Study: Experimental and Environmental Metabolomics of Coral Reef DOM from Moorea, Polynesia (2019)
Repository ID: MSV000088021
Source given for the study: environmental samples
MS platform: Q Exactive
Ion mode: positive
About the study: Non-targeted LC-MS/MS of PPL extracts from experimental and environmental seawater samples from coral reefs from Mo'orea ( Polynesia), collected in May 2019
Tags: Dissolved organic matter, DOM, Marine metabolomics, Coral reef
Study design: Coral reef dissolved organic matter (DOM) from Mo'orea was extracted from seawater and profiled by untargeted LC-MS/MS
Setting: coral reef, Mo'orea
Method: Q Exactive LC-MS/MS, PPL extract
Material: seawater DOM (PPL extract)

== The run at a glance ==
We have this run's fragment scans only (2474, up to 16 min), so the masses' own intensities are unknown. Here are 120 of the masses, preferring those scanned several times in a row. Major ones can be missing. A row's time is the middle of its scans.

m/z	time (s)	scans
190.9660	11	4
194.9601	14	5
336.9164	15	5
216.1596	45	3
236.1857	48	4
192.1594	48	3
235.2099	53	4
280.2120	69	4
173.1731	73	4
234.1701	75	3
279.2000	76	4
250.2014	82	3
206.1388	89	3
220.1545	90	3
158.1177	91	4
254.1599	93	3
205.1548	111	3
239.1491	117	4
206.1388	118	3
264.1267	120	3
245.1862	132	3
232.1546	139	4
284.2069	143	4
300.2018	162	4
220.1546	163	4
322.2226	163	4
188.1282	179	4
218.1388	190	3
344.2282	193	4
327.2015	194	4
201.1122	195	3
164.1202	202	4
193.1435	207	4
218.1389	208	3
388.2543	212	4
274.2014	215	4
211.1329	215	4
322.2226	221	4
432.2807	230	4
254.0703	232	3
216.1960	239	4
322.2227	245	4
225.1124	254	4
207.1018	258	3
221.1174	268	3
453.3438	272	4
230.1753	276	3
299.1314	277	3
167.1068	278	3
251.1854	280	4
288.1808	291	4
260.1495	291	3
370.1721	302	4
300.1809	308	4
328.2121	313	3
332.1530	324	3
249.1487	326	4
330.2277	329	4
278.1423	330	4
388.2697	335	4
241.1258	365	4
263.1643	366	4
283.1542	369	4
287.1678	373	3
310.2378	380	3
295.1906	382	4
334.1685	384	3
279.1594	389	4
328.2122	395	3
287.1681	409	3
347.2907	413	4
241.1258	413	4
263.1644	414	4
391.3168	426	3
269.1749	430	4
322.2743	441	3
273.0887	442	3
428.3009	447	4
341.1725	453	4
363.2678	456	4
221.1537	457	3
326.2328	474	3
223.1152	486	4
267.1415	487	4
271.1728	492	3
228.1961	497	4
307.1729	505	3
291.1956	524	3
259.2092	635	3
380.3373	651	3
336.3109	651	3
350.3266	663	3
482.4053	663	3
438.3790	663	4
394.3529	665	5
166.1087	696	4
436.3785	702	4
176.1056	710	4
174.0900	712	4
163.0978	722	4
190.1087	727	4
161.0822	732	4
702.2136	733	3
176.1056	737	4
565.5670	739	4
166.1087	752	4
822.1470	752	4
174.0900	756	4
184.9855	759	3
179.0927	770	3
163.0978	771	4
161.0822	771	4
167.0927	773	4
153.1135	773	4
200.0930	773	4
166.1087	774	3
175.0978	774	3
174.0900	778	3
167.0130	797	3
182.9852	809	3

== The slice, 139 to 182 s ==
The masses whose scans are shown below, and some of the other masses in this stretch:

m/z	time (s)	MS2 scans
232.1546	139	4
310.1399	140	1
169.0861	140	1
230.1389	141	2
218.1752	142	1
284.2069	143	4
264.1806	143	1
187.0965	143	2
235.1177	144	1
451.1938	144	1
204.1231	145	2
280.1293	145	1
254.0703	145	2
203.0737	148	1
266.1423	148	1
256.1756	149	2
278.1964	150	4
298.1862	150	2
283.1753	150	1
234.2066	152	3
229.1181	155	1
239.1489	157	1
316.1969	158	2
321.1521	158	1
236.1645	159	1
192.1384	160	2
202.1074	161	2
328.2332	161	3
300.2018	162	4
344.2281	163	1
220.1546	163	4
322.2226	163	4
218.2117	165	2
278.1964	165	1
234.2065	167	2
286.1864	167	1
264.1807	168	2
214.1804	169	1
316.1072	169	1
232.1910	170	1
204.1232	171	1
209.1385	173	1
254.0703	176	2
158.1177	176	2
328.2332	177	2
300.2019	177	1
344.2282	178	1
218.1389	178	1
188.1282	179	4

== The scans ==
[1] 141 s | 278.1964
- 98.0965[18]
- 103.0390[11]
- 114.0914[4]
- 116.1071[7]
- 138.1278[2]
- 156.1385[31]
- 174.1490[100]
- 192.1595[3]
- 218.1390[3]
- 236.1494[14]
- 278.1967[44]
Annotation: C13H28NO5+; most likely C13H27NO5 as [M+H]+. No structure assigned. Class: Carboxylic acids and derivatives.
Annotated peaks:
  m/z 278.1967 precursor
  m/z 236.1494 C10H22NO5+ (C3H6 lost)
  m/z 174.1490 C9H20NO2+ (C4H8O3 lost)
  m/z 156.1385 C9H18NO+ (C4H10O4 lost)
  m/z 116.1071 C6H14NO+ (C7H14O4 lost)
  m/z 114.0914 C6H12NO+ (C7H16O4 lost)
  m/z 103.0390 C4H7O3+ (C9H21NO2 lost)
  m/z 98.0965 C6H12N+ (C7H16O5 lost)

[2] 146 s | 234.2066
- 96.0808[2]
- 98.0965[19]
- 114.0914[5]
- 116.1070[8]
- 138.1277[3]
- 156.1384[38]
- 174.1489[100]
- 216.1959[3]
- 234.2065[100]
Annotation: C12H28NO3+; most likely C12H27NO3 as [M+H]+. No structure assigned. Class: Organooxygen compounds.
Annotated peaks:
  m/z 234.2065 precursor
  m/z 174.1489 C9H20NO2+ (C3H8O lost)
  m/z 156.1384 C9H18NO+
  m/z 116.1070 C6H14NO+ (C6H14O2 lost)
  m/z 114.0914 C6H12NO+
  m/z 98.0965 C6H12N+

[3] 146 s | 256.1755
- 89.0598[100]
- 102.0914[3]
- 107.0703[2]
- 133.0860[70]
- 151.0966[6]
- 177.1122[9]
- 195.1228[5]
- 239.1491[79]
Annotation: pentaethylene glycol, OCCOCCOCCOCCOCCO; C10H22O6, [M+NH4]+. No standard was run. Class: Organooxygen compounds.
Annotated peaks:
  m/z 239.1491 C10H23O6+ (NH3 lost)
  m/z 195.1228 C8H19O5+ (C2H7NO lost)
  m/z 177.1122 C8H17O4+
  m/z 151.0966 C6H15O4+ (C4H11NO2 lost)
  m/z 133.0860 C6H13O3+
  m/z 89.0598 C4H9O2+
Chance of each structure for C10H22O6 [M+NH4]+:
  pentaethylene glycol, OCCOCCOCCOCCOCCO, p=91%
  other, p=9%

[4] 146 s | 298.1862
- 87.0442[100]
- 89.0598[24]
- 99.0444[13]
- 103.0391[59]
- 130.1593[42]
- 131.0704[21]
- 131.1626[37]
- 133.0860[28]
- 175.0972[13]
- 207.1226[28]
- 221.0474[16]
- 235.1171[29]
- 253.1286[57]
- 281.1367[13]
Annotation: Best ion formula, uncertain: C12H28NO7+.
Annotated peaks:
  m/z 253.1286 C10H21O7+ (C2H7N lost)
  m/z 235.1171 C10H19O6+
  m/z 207.1226 C9H19O5+ (C3H9NO2 lost)
  m/z 133.0860 C6H13O3+ (C6H15NO4 lost)
  m/z 131.0704 C6H11O3+
  m/z 130.1593 C8H20N+ (C4H8O7 lost)
  m/z 103.0391 C4H7O3+
  m/z 99.0444 C5H7O2+
  m/z 89.0598 C4H9O2+
  m/z 87.0442 C4H7O2+

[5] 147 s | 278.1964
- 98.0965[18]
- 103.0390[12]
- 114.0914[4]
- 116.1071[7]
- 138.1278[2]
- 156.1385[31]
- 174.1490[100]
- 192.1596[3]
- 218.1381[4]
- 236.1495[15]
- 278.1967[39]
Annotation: Ion formula C13H28NO5+; adduct and structure open. Class: Carboxylic acids and derivatives.
Annotated peaks:
  m/z 278.1967 precursor
  m/z 236.1495 C10H22NO5+ (C3H6 lost)
  m/z 174.1490 C9H20NO2+ (C4H8O3 lost)
  m/z 156.1385 C9H18NO+ (C4H10O4 lost)
  m/z 116.1071 C6H14NO+ (C7H14O4 lost)
  m/z 103.0390 C4H7O3+ (C9H21NO2 lost)
  m/z 98.0965 C6H12N+ (C7H16O5 lost)

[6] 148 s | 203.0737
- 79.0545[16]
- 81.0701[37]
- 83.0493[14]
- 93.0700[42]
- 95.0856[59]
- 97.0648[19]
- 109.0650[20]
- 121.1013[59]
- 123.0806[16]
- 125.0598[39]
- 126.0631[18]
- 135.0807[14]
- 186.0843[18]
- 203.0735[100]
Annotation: Ion formula C9H15O3S+; adduct and structure open. This scan alone may not settle the call.
Annotated peaks:
  m/z 203.0735 precursor
  m/z 135.0807 C9H11O+
  m/z 125.0598 C7H9O2+ (C2H6OS lost)
  m/z 123.0806 C8H11O+ (CH4O2S lost)
  m/z 121.1013 C9H13+ (H2O3S lost)
  m/z 109.0650 C7H9O+ (C2H6O2S lost)
  m/z 97.0648 C6H9O+ (C3H6O2S lost)
  m/z 95.0856 C7H11+ (C2H4O3S lost)
  m/z 93.0700 C7H9+ (C2H6O3S lost)
  m/z 83.0493 C5H7O+ (C4H8O2S lost)
  m/z 81.0701 C6H9+ (C3H6O3S lost)
  m/z 79.0545 C6H7+ (C3H8O3S lost)

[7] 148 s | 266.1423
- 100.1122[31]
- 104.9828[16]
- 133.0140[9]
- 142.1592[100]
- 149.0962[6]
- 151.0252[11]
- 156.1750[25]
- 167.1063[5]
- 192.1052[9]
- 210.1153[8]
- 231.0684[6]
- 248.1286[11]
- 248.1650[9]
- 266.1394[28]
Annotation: Best ion formula, uncertain: C11H24NO4S+.
Annotated peaks:
  m/z 266.1394 precursor
  m/z 210.1153 C8H20NO3S+ (C3H4O lost)
  m/z 192.1052 C8H18NO2S+ (C3H6O2 lost)
  m/z 167.1063 C10H15O2+
  m/z 156.1750 C10H22N+ (CH2O4S lost)
  m/z 149.0962 C10H13O+
  m/z 142.1592 C9H20N+ (C2H4O4S lost)
  m/z 100.1122 C6H14N+ (C5H10O4S lost)

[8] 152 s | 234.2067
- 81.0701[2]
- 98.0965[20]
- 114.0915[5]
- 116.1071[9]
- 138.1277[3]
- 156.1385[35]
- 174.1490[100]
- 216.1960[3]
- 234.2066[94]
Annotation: C12H28NO3+; most likely C12H27NO3 as [M+H]+. No structure assigned. Class: Organooxygen compounds.
Annotated peaks:
  m/z 234.2066 precursor
  m/z 174.1490 C9H20NO2+ (C3H8O lost)
  m/z 156.1385 C9H18NO+
  m/z 116.1071 C6H14NO+ (C6H14O2 lost)
  m/z 114.0915 C6H12NO+
  m/z 98.0965 C6H12N+

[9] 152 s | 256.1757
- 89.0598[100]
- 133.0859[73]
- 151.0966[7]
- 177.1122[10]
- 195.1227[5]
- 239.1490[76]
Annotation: pentaethylene glycol, OCCOCCOCCOCCOCCO; C10H22O6, [M+NH4]+. No standard was run. Class: Organooxygen compounds.
Annotated peaks:
  m/z 239.1490 C10H23O6+ (NH3 lost)
  m/z 195.1227 C8H19O5+ (C2H7NO lost)
  m/z 177.1122 C8H17O4+
  m/z 151.0966 C6H15O4+ (C4H11NO2 lost)
  m/z 133.0859 C6H13O3+
  m/z 89.0598 C4H9O2+
Chance of each structure for C10H22O6 [M+NH4]+:
  pentaethylene glycol, OCCOCCOCCOCCOCCO, p=91%
  other, p=9%

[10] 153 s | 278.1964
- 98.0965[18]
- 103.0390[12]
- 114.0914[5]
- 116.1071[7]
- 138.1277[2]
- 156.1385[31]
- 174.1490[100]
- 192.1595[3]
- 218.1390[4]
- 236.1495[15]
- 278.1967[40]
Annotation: Ion formula C13H28NO5+; adduct and structure open. Class: Carboxylic acids and derivatives.
Annotated peaks:
  m/z 278.1967 precursor
  m/z 236.1495 C10H22NO5+ (C3H6 lost)
  m/z 174.1490 C9H20NO2+ (C4H8O3 lost)
  m/z 156.1385 C9H18NO+ (C4H10O4 lost)
  m/z 116.1071 C6H14NO+ (C7H14O4 lost)
  m/z 114.0914 C6H12NO+ (C7H16O4 lost)
  m/z 103.0390 C4H7O3+ (C9H21NO2 lost)
  m/z 98.0965 C6H12N+ (C7H16O5 lost)

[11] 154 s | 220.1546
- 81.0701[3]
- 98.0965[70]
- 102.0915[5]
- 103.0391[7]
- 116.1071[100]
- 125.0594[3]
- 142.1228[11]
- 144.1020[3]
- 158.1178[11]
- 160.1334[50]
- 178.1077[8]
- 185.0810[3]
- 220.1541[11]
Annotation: Ion formula C10H22NO4+; adduct and structure open.
Annotated peaks:
  m/z 220.1541 precursor
  m/z 178.1077 C7H16NO4+ (C3H6 lost)
  m/z 160.1334 C8H18NO2+ (C2H4O2 lost)
  m/z 158.1178 C8H16NO2+ (C2H6O2 lost)
  m/z 142.1228 C8H16NO+ (C2H6O3 lost)
  m/z 116.1071 C6H14NO+ (C4H8O3 lost)
  m/z 103.0391 C4H7O3+ (C6H15NO lost)
  m/z 102.0915 C5H12NO+ (C5H10O3 lost)
  m/z 98.0965 C6H12N+ (C4H10O4 lost)

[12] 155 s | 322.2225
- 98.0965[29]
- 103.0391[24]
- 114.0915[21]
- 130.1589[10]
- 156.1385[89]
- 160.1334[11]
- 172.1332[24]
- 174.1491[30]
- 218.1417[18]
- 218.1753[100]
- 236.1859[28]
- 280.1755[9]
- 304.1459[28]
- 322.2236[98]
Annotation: Ion formula C15H32NO6+; adduct and structure open.
Annotated peaks:
  m/z 322.2236 precursor
  m/z 280.1755 C12H26NO6+ (C3H6 lost)
  m/z 236.1859 C11H26NO4+ (C4H6O2 lost)
  m/z 218.1753 C11H24NO3+ (C4H8O3 lost)
  m/z 174.1491 C9H20NO2+ (C6H12O4 lost)
  m/z 172.1332 C9H18NO2+ (C6H14O4 lost)
  m/z 160.1334 C8H18NO2+ (C7H14O4 lost)
  m/z 156.1385 C9H18NO+ (C6H14O5 lost)
  m/z 130.1589 C8H20N+ (C7H12O6 lost)
  m/z 114.0915 C6H12NO+
  m/z 103.0391 C4H7O3+
  m/z 98.0965 C6H12N+

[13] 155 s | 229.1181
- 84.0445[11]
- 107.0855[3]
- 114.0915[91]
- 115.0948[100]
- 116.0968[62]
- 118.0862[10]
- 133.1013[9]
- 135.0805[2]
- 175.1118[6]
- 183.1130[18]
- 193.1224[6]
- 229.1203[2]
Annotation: Ion formula C10H17N2O4+; adduct and structure open. Some main peaks are unassigned, so the spectrum may be mixed.

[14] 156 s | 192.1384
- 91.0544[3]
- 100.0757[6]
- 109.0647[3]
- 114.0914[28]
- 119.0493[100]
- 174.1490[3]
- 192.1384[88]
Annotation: [M+H]+ of C12H17NO; a weak lead is DEET, CCN(CC)C(=O)c1cccc(C)c1 or something close to it. Class: Benzene and substituted derivatives.
Annotated peaks:
  m/z 192.1384 precursor
  m/z 119.0493 C8H7O+ (C4H11N lost)
  m/z 114.0914 C6H12NO+ (C6H6 lost)
  m/z 100.0757 C5H10NO+ (C7H8 lost)
Chance of each structure for C12H17NO [M+H]+:
  DEET, CCN(CC)C(=O)c1cccc(C)c1, p=46%
  N,N-diethyl-4-methylbenzamide, CCN(CC)C(=O)c1ccc(C)cc1, p=4%
  other, p=50%

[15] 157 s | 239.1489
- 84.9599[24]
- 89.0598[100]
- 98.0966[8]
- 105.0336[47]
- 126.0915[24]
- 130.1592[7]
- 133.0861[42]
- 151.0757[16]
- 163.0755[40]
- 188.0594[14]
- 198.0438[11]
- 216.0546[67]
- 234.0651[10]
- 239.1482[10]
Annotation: [M+H]+ of C10H22O6; a weak lead is pentaethylene glycol, OCCOCCOCCOCCOCCO or something close to it.
Annotated peaks:
  m/z 239.1482 precursor
  m/z 151.0757 C9H11O2+
  m/z 133.0861 C6H13O3+ (C4H10O3 lost)
  m/z 105.0336 C7H5O+
  m/z 89.0598 C4H9O2+ (C6H14O4 lost)
Chance of each structure for C10H22O6 [M+H]+:
  pentaethylene glycol, OCCOCCOCCOCCOCCO, p=43%
  other, p=57%

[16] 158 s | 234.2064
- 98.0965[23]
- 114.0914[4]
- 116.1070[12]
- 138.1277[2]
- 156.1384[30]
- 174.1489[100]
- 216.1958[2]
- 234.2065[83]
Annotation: Ion formula C12H28NO3+; adduct and structure open. Class: Organooxygen compounds.
Annotated peaks:
  m/z 234.2065 precursor
  m/z 174.1489 C9H20NO2+ (C3H8O lost)
  m/z 156.1384 C9H18NO+
  m/z 116.1070 C6H14NO+ (C6H14O2 lost)
  m/z 114.0914 C6H12NO+
  m/z 98.0965 C6H12N+

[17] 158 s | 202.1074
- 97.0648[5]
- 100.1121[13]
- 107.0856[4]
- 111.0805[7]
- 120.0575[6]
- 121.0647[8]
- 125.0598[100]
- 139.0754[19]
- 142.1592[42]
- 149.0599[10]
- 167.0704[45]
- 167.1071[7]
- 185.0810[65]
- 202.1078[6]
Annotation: Ion formula C9H16NO4+; adduct and structure open.
Annotated peaks:
  m/z 202.1078 precursor
  m/z 185.0810 C9H13O4+ (NH3 lost)
  m/z 167.0704 C9H11O3+ (H2O + NH3 lost)
  m/z 149.0599 C9H9O2+ (2 H2O + NH3 lost)
  m/z 139.0754 C8H11O2+ (CH5NO2 lost)
  m/z 125.0598 C7H9O2+ (C2H7NO2 lost)
  m/z 121.0647 C8H9O+
  m/z 111.0805 C7H11O+ (C2H5NO3 lost)
  m/z 107.0856 C8H11+ (CH5NO4 lost)
  m/z 97.0648 C6H9O+ (C3H7NO3 lost)

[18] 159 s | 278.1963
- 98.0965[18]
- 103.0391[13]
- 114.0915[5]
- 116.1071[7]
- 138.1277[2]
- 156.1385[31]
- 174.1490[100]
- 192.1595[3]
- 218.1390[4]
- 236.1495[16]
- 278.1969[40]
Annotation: Ion formula C13H28NO5+; adduct and structure open. Class: Carboxylic acids and derivatives.
Annotated peaks:
  m/z 278.1969 precursor
  m/z 236.1495 C10H22NO5+ (C3H6 lost)
  m/z 218.1390 C10H20NO4+ (C3H8O lost)
  m/z 174.1490 C9H20NO2+ (C4H8O3 lost)
  m/z 156.1385 C9H18NO+ (C4H10O4 lost)
  m/z 116.1071 C6H14NO+ (C7H14O4 lost)
  m/z 114.0915 C6H12NO+ (C7H16O4 lost)
  m/z 103.0391 C4H7O3+ (C9H21NO2 lost)
  m/z 98.0965 C6H12N+ (C7H16O5 lost)

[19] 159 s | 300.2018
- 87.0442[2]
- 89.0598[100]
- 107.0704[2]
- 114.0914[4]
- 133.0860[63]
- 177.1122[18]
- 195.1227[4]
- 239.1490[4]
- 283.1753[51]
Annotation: Hexaethylene glycol, OCCOCCOCCOCCOCCOCCO; C12H26O7, [M+NH4]+. No standard was run. Class: Organooxygen compounds.
Annotated peaks:
  m/z 283.1753 C12H27O7+ (NH3 lost)
  m/z 133.0860 C6H13O3+
  m/z 89.0598 C4H9O2+
Chance of each structure for C12H26O7 [M+NH4]+:
  Hexaethylene glycol, OCCOCCOCCOCCOCCOCCO, p=95%
  other, p=5%

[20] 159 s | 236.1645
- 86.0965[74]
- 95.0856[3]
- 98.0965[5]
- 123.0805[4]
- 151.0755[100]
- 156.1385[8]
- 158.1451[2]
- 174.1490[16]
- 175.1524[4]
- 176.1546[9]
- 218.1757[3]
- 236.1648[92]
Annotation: C14H22NO2+; most likely C14H21NO2 as [M+H]+. No structure assigned.
Annotated peaks:
  m/z 236.1648 precursor
  m/z 156.1385 C9H18NO+ (C5H4O lost)
  m/z 151.0755 C9H11O2+ (C5H11N lost)
  m/z 98.0965 C6H12N+ (C8H10O2 lost)
  m/z 86.0965 C5H12N+ (C9H10O2 lost)

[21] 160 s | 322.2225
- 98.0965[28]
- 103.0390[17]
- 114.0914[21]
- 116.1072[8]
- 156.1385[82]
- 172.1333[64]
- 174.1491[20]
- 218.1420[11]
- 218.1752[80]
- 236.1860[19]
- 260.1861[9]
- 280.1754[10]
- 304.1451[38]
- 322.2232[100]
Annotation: Best ion formula, uncertain: C15H32NO6+.
Annotated peaks:
  m/z 322.2232 precursor
  m/z 280.1754 C12H26NO6+ (C3H6 lost)
  m/z 260.1861 C13H26NO4+ (C2H6O2 lost)
  m/z 236.1860 C11H26NO4+ (C4H6O2 lost)
  m/z 218.1752 C11H24NO3+ (C4H8O3 lost)
  m/z 174.1491 C9H20NO2+ (C6H12O4 lost)
  m/z 172.1333 C9H18NO2+ (C6H14O4 lost)
  m/z 156.1385 C9H18NO+ (C6H14O5 lost)
  m/z 116.1072 C6H14NO+
  m/z 114.0914 C6H12NO+
  m/z 103.0390 C4H7O3+
  m/z 98.0965 C6H12N+

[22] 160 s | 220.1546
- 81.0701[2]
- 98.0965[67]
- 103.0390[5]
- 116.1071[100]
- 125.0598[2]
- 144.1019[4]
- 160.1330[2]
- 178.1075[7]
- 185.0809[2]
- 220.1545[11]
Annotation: Ion formula C10H22NO4+; adduct and structure open.
Annotated peaks:
  m/z 220.1545 precursor
  m/z 178.1075 C7H16NO4+ (C3H6 lost)
  m/z 116.1071 C6H14NO+ (C4H8O3 lost)
  m/z 103.0390 C4H7O3+ (C6H15NO lost)
  m/z 98.0965 C6H12N+ (C4H10O4 lost)

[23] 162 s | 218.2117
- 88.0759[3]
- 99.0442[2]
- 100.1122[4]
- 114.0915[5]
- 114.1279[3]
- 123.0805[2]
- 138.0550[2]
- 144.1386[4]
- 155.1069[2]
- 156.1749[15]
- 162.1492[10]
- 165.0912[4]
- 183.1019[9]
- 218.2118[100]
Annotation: Ion formula C12H28NO2+; adduct and structure open.
Annotated peaks:
  m/z 218.2118 precursor
  m/z 162.1492 C8H20NO2+ (C4H8 lost)
  m/z 156.1749 C10H22N+ (C2H6O2 lost)
  m/z 144.1386 C8H18NO+ (C4H10O lost)
  m/z 114.1279 C7H16N+ (C5H12O2 lost)
  m/z 114.0915 C6H12NO+
  m/z 100.1122 C6H14N+ (C6H14O2 lost)
  m/z 88.0759 C4H10NO+ (C8H18O lost)

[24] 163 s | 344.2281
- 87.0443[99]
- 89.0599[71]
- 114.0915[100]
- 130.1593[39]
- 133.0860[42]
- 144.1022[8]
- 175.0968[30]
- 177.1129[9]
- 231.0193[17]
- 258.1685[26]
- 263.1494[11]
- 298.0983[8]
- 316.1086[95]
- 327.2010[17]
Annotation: Ion formula C14H34NO8+; adduct and structure open.
Annotated peaks:
  m/z 327.2010 C14H31O8+ (NH3 lost)
  m/z 263.1494 C12H23O6+
  m/z 177.1129 C8H17O4+
  m/z 175.0968 C8H15O4+
  m/z 133.0860 C6H13O3+
  m/z 89.0599 C4H9O2+
  m/z 87.0443 C4H7O2+

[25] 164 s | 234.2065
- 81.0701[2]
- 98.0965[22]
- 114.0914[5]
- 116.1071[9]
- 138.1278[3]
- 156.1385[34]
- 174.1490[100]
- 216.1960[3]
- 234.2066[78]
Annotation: Ion formula C12H28NO3+; adduct and structure open. Class: Organooxygen compounds.
Annotated peaks:
  m/z 234.2066 precursor
  m/z 174.1490 C9H20NO2+ (C3H8O lost)
  m/z 156.1385 C9H18NO+
  m/z 116.1071 C6H14NO+ (C6H14O2 lost)
  m/z 114.0914 C6H12NO+
  m/z 98.0965 C6H12N+

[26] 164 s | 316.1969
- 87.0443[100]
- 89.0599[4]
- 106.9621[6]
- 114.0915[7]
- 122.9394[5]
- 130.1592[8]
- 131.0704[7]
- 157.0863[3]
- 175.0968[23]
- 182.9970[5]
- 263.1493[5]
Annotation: Best ion formula, uncertain: C12H30NO8+.
Annotated peaks:
  m/z 263.1493 C12H23O6+ (2 H2O + NH3 lost)
  m/z 131.0704 C6H11O3+
  m/z 87.0443 C4H7O2+
Chance of each structure for C12H26O8 [M+NH4]+:
  OCCOCCOCCOCC(O)OCCOCCO, p=13%
  OCCOCCOCCOCCOCCOCC(O)O, p=7%
  OCCOCCOCCOOCCOCCOCCO, p=5%
  OCCOCCOCCOCCOCCOCCOO, p=3%
  other, p=72%

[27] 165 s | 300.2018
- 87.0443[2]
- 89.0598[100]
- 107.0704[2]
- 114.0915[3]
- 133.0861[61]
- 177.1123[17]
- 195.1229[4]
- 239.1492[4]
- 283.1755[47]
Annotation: Hexaethylene glycol, OCCOCCOCCOCCOCCOCCO; C12H26O7, [M+NH4]+. No standard was run. Class: Organooxygen compounds.
Annotated peaks:
  m/z 283.1755 C12H27O7+ (NH3 lost)
  m/z 133.0861 C6H13O3+
  m/z 89.0598 C4H9O2+
Chance of each structure for C12H26O7 [M+NH4]+:
  Hexaethylene glycol, OCCOCCOCCOCCOCCOCCO, p=95%
  other, p=5%

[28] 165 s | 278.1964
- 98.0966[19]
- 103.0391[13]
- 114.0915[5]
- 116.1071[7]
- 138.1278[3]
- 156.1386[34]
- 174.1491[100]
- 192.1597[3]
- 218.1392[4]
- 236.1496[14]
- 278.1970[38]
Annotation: Ion formula C13H28NO5+; adduct and structure open. Class: Carboxylic acids and derivatives.
Annotated peaks:
  m/z 278.1970 precursor
  m/z 236.1496 C10H22NO5+ (C3H6 lost)
  m/z 218.1392 C10H20NO4+ (C3H8O lost)
  m/z 174.1491 C9H20NO2+ (C4H8O3 lost)
  m/z 156.1386 C9H18NO+ (C4H10O4 lost)
  m/z 116.1071 C6H14NO+ (C7H14O4 lost)
  m/z 114.0915 C6H12NO+ (C7H16O4 lost)
  m/z 103.0391 C4H7O3+ (C9H21NO2 lost)
  m/z 98.0966 C6H12N+ (C7H16O5 lost)

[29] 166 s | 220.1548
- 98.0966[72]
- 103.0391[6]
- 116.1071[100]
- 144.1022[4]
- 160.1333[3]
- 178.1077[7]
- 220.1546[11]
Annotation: Ion formula C10H22NO4+; adduct and structure open.
Annotated peaks:
  m/z 220.1546 precursor
  m/z 178.1077 C7H16NO4+ (C3H6 lost)
  m/z 144.1022 C7H14NO2+ (C3H8O2 lost)
  m/z 116.1071 C6H14NO+ (C4H8O3 lost)
  m/z 103.0391 C4H7O3+ (C6H15NO lost)
  m/z 98.0966 C6H12N+ (C4H10O4 lost)

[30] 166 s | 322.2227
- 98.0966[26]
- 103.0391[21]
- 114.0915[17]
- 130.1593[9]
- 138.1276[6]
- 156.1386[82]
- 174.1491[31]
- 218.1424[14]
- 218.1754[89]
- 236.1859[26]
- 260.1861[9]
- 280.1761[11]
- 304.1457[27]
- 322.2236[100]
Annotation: Ion formula C15H32NO6+; adduct and structure open.
Annotated peaks:
  m/z 322.2236 precursor
  m/z 280.1761 C12H26NO6+ (C3H6 lost)
  m/z 260.1861 C13H26NO4+ (C2H6O2 lost)
  m/z 236.1859 C11H26NO4+ (C4H6O2 lost)
  m/z 218.1754 C11H24NO3+ (C4H8O3 lost)
  m/z 174.1491 C9H20NO2+ (C6H12O4 lost)
  m/z 156.1386 C9H18NO+ (C6H14O5 lost)
  m/z 138.1276 C9H16N+
  m/z 130.1593 C8H20N+ (C7H12O6 lost)
  m/z 114.0915 C6H12NO+
  m/z 103.0391 C4H7O3+
  m/z 98.0966 C6H12N+

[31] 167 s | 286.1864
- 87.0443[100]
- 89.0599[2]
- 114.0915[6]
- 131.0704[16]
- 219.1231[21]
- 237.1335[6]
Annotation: C11H28NO7+; most likely C11H24O7 as [M+NH4]+. No structure assigned.
Annotated peaks:
  m/z 237.1335 C10H21O6+
  m/z 219.1231 C10H19O5+
  m/z 131.0704 C6H11O3+
  m/z 87.0443 C4H7O2+
Chance of each structure for C11H24O7 [M+NH4]+:
  COC(O)COCCOCCOCCOCCO, p=15%
  other, p=85%

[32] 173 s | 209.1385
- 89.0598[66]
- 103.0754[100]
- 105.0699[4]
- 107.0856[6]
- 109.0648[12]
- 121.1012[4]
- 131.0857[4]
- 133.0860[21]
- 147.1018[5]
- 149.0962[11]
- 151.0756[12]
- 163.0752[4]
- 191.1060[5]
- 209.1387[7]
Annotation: [M+H]+ of C9H20O5, probably COCCOCCOCCOCCO. Class: Organooxygen compounds.
Annotated peaks:
  m/z 209.1387 precursor
  m/z 147.1018 C7H15O3+ (C2H6O2 lost)
  m/z 133.0860 C6H13O3+ (C3H8O2 lost)
  m/z 109.0648 C7H9O+
  m/z 107.0856 C8H11+
  m/z 103.0754 C5H11O2+ (C4H10O3 lost)
  m/z 89.0598 C4H9O2+ (C5H12O3 lost)
Chance of each structure for C9H20O5 [M+H]+:
  COCCOCCOCCOCCO, p=80%
  other, p=20%

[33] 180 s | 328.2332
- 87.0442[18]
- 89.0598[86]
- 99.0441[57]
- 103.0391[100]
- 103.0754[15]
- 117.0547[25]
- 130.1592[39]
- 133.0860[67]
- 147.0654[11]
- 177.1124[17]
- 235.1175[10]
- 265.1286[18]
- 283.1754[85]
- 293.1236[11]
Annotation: Best ion formula, uncertain: C14H34NO7+. Class: Organooxygen compounds.
Annotated peaks:
  m/z 283.1754 C12H27O7+ (C2H7N lost)
  m/z 177.1124 C8H17O4+
  m/z 147.0654 C6H11O4+
  m/z 133.0860 C6H13O3+
  m/z 117.0547 C5H9O3+
  m/z 103.0754 C5H11O2+
  m/z 103.0391 C4H7O3+
  m/z 99.0441 C5H7O2+
  m/z 89.0598 C4H9O2+
  m/z 87.0442 C4H7O2+

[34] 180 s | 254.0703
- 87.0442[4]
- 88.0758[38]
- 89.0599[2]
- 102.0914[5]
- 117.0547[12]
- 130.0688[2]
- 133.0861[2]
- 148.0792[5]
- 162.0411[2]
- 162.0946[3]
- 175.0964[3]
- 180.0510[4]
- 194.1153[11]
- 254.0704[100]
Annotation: Fragments with one fitting formula: 117.0547 C5H9O3+, 102.0914 C5H12NO+, 89.0599 C4H9O2+, 88.0758 C4H10NO+, 87.0442 C4H7O2+. No confident formula. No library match.

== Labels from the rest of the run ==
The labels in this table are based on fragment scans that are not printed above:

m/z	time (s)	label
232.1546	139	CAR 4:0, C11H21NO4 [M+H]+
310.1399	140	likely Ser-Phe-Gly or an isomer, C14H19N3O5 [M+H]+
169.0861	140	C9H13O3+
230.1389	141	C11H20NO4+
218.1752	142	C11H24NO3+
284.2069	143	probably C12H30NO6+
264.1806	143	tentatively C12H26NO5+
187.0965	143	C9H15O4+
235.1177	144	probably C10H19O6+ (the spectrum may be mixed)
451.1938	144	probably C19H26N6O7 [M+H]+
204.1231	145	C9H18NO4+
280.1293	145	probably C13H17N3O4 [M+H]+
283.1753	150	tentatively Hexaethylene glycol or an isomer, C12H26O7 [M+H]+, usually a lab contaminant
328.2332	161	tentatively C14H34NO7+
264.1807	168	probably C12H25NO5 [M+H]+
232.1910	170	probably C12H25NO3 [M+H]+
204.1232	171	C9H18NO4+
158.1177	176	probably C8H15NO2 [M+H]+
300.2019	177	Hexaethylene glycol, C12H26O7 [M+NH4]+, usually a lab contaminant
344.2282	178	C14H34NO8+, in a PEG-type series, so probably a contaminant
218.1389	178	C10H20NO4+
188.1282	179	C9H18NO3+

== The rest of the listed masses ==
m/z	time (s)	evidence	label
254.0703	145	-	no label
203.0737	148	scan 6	probably C9H15O3S+
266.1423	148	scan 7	tentatively C11H24NO4S+
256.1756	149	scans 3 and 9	pentaethylene glycol, C10H22O6 [M+NH4]+, usually a lab contaminant
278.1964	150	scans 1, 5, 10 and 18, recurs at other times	probably C13H27NO5 [M+H]+ (perhaps background, or a peak's tail)
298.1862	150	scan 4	tentatively C12H28NO7+
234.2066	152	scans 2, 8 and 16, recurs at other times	probably C12H27NO3 [M+H]+ (perhaps background, or a peak's tail)
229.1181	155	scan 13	probably C10H17N2O4+ (the spectrum may be mixed)
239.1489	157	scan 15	tentatively pentaethylene glycol or an isomer, C10H22O6 [M+H]+, usually a lab contaminant
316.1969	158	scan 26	tentatively C12H30NO8+, in a PEG-type series, so probably a contaminant
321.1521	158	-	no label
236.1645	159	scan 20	probably C14H21NO2 [M+H]+
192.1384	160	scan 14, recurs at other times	tentatively DEET or an isomer, C12H17NO [M+H]+ (perhaps background, or a peak's tail)
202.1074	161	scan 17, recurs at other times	C9H16NO4+ (perhaps background, or a peak's tail)
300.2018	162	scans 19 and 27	Hexaethylene glycol, C12H26O7 [M+NH4]+, usually a lab contaminant
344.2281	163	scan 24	C14H34NO8+, in a PEG-type series, so probably a contaminant
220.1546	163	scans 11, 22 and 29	C10H22NO4+
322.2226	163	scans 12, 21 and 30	C15H32NO6+
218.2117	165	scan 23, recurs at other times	C12H28NO2+ (perhaps background, or a peak's tail)
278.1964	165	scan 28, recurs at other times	C13H28NO5+ (perhaps background, or a peak's tail)
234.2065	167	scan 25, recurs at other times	C12H28NO3+ (perhaps background, or a peak's tail)
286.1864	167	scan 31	probably C11H24O7 [M+NH4]+
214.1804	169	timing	probably [M+H-H2O]+ of the molecule that gives 232.1910 (C12H25NO3)
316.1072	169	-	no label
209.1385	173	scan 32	likely COCCOCCOCCOCCO, C9H20O5 [M+H]+, usually a lab contaminant
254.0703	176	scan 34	no label
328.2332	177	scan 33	tentatively C14H34NO7+

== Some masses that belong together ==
- At 170 s, 2 masses probably come from one molecule, C12H25NO3: 232.1910 [M+H]+ and 214.1804 [M+H-H2O]+.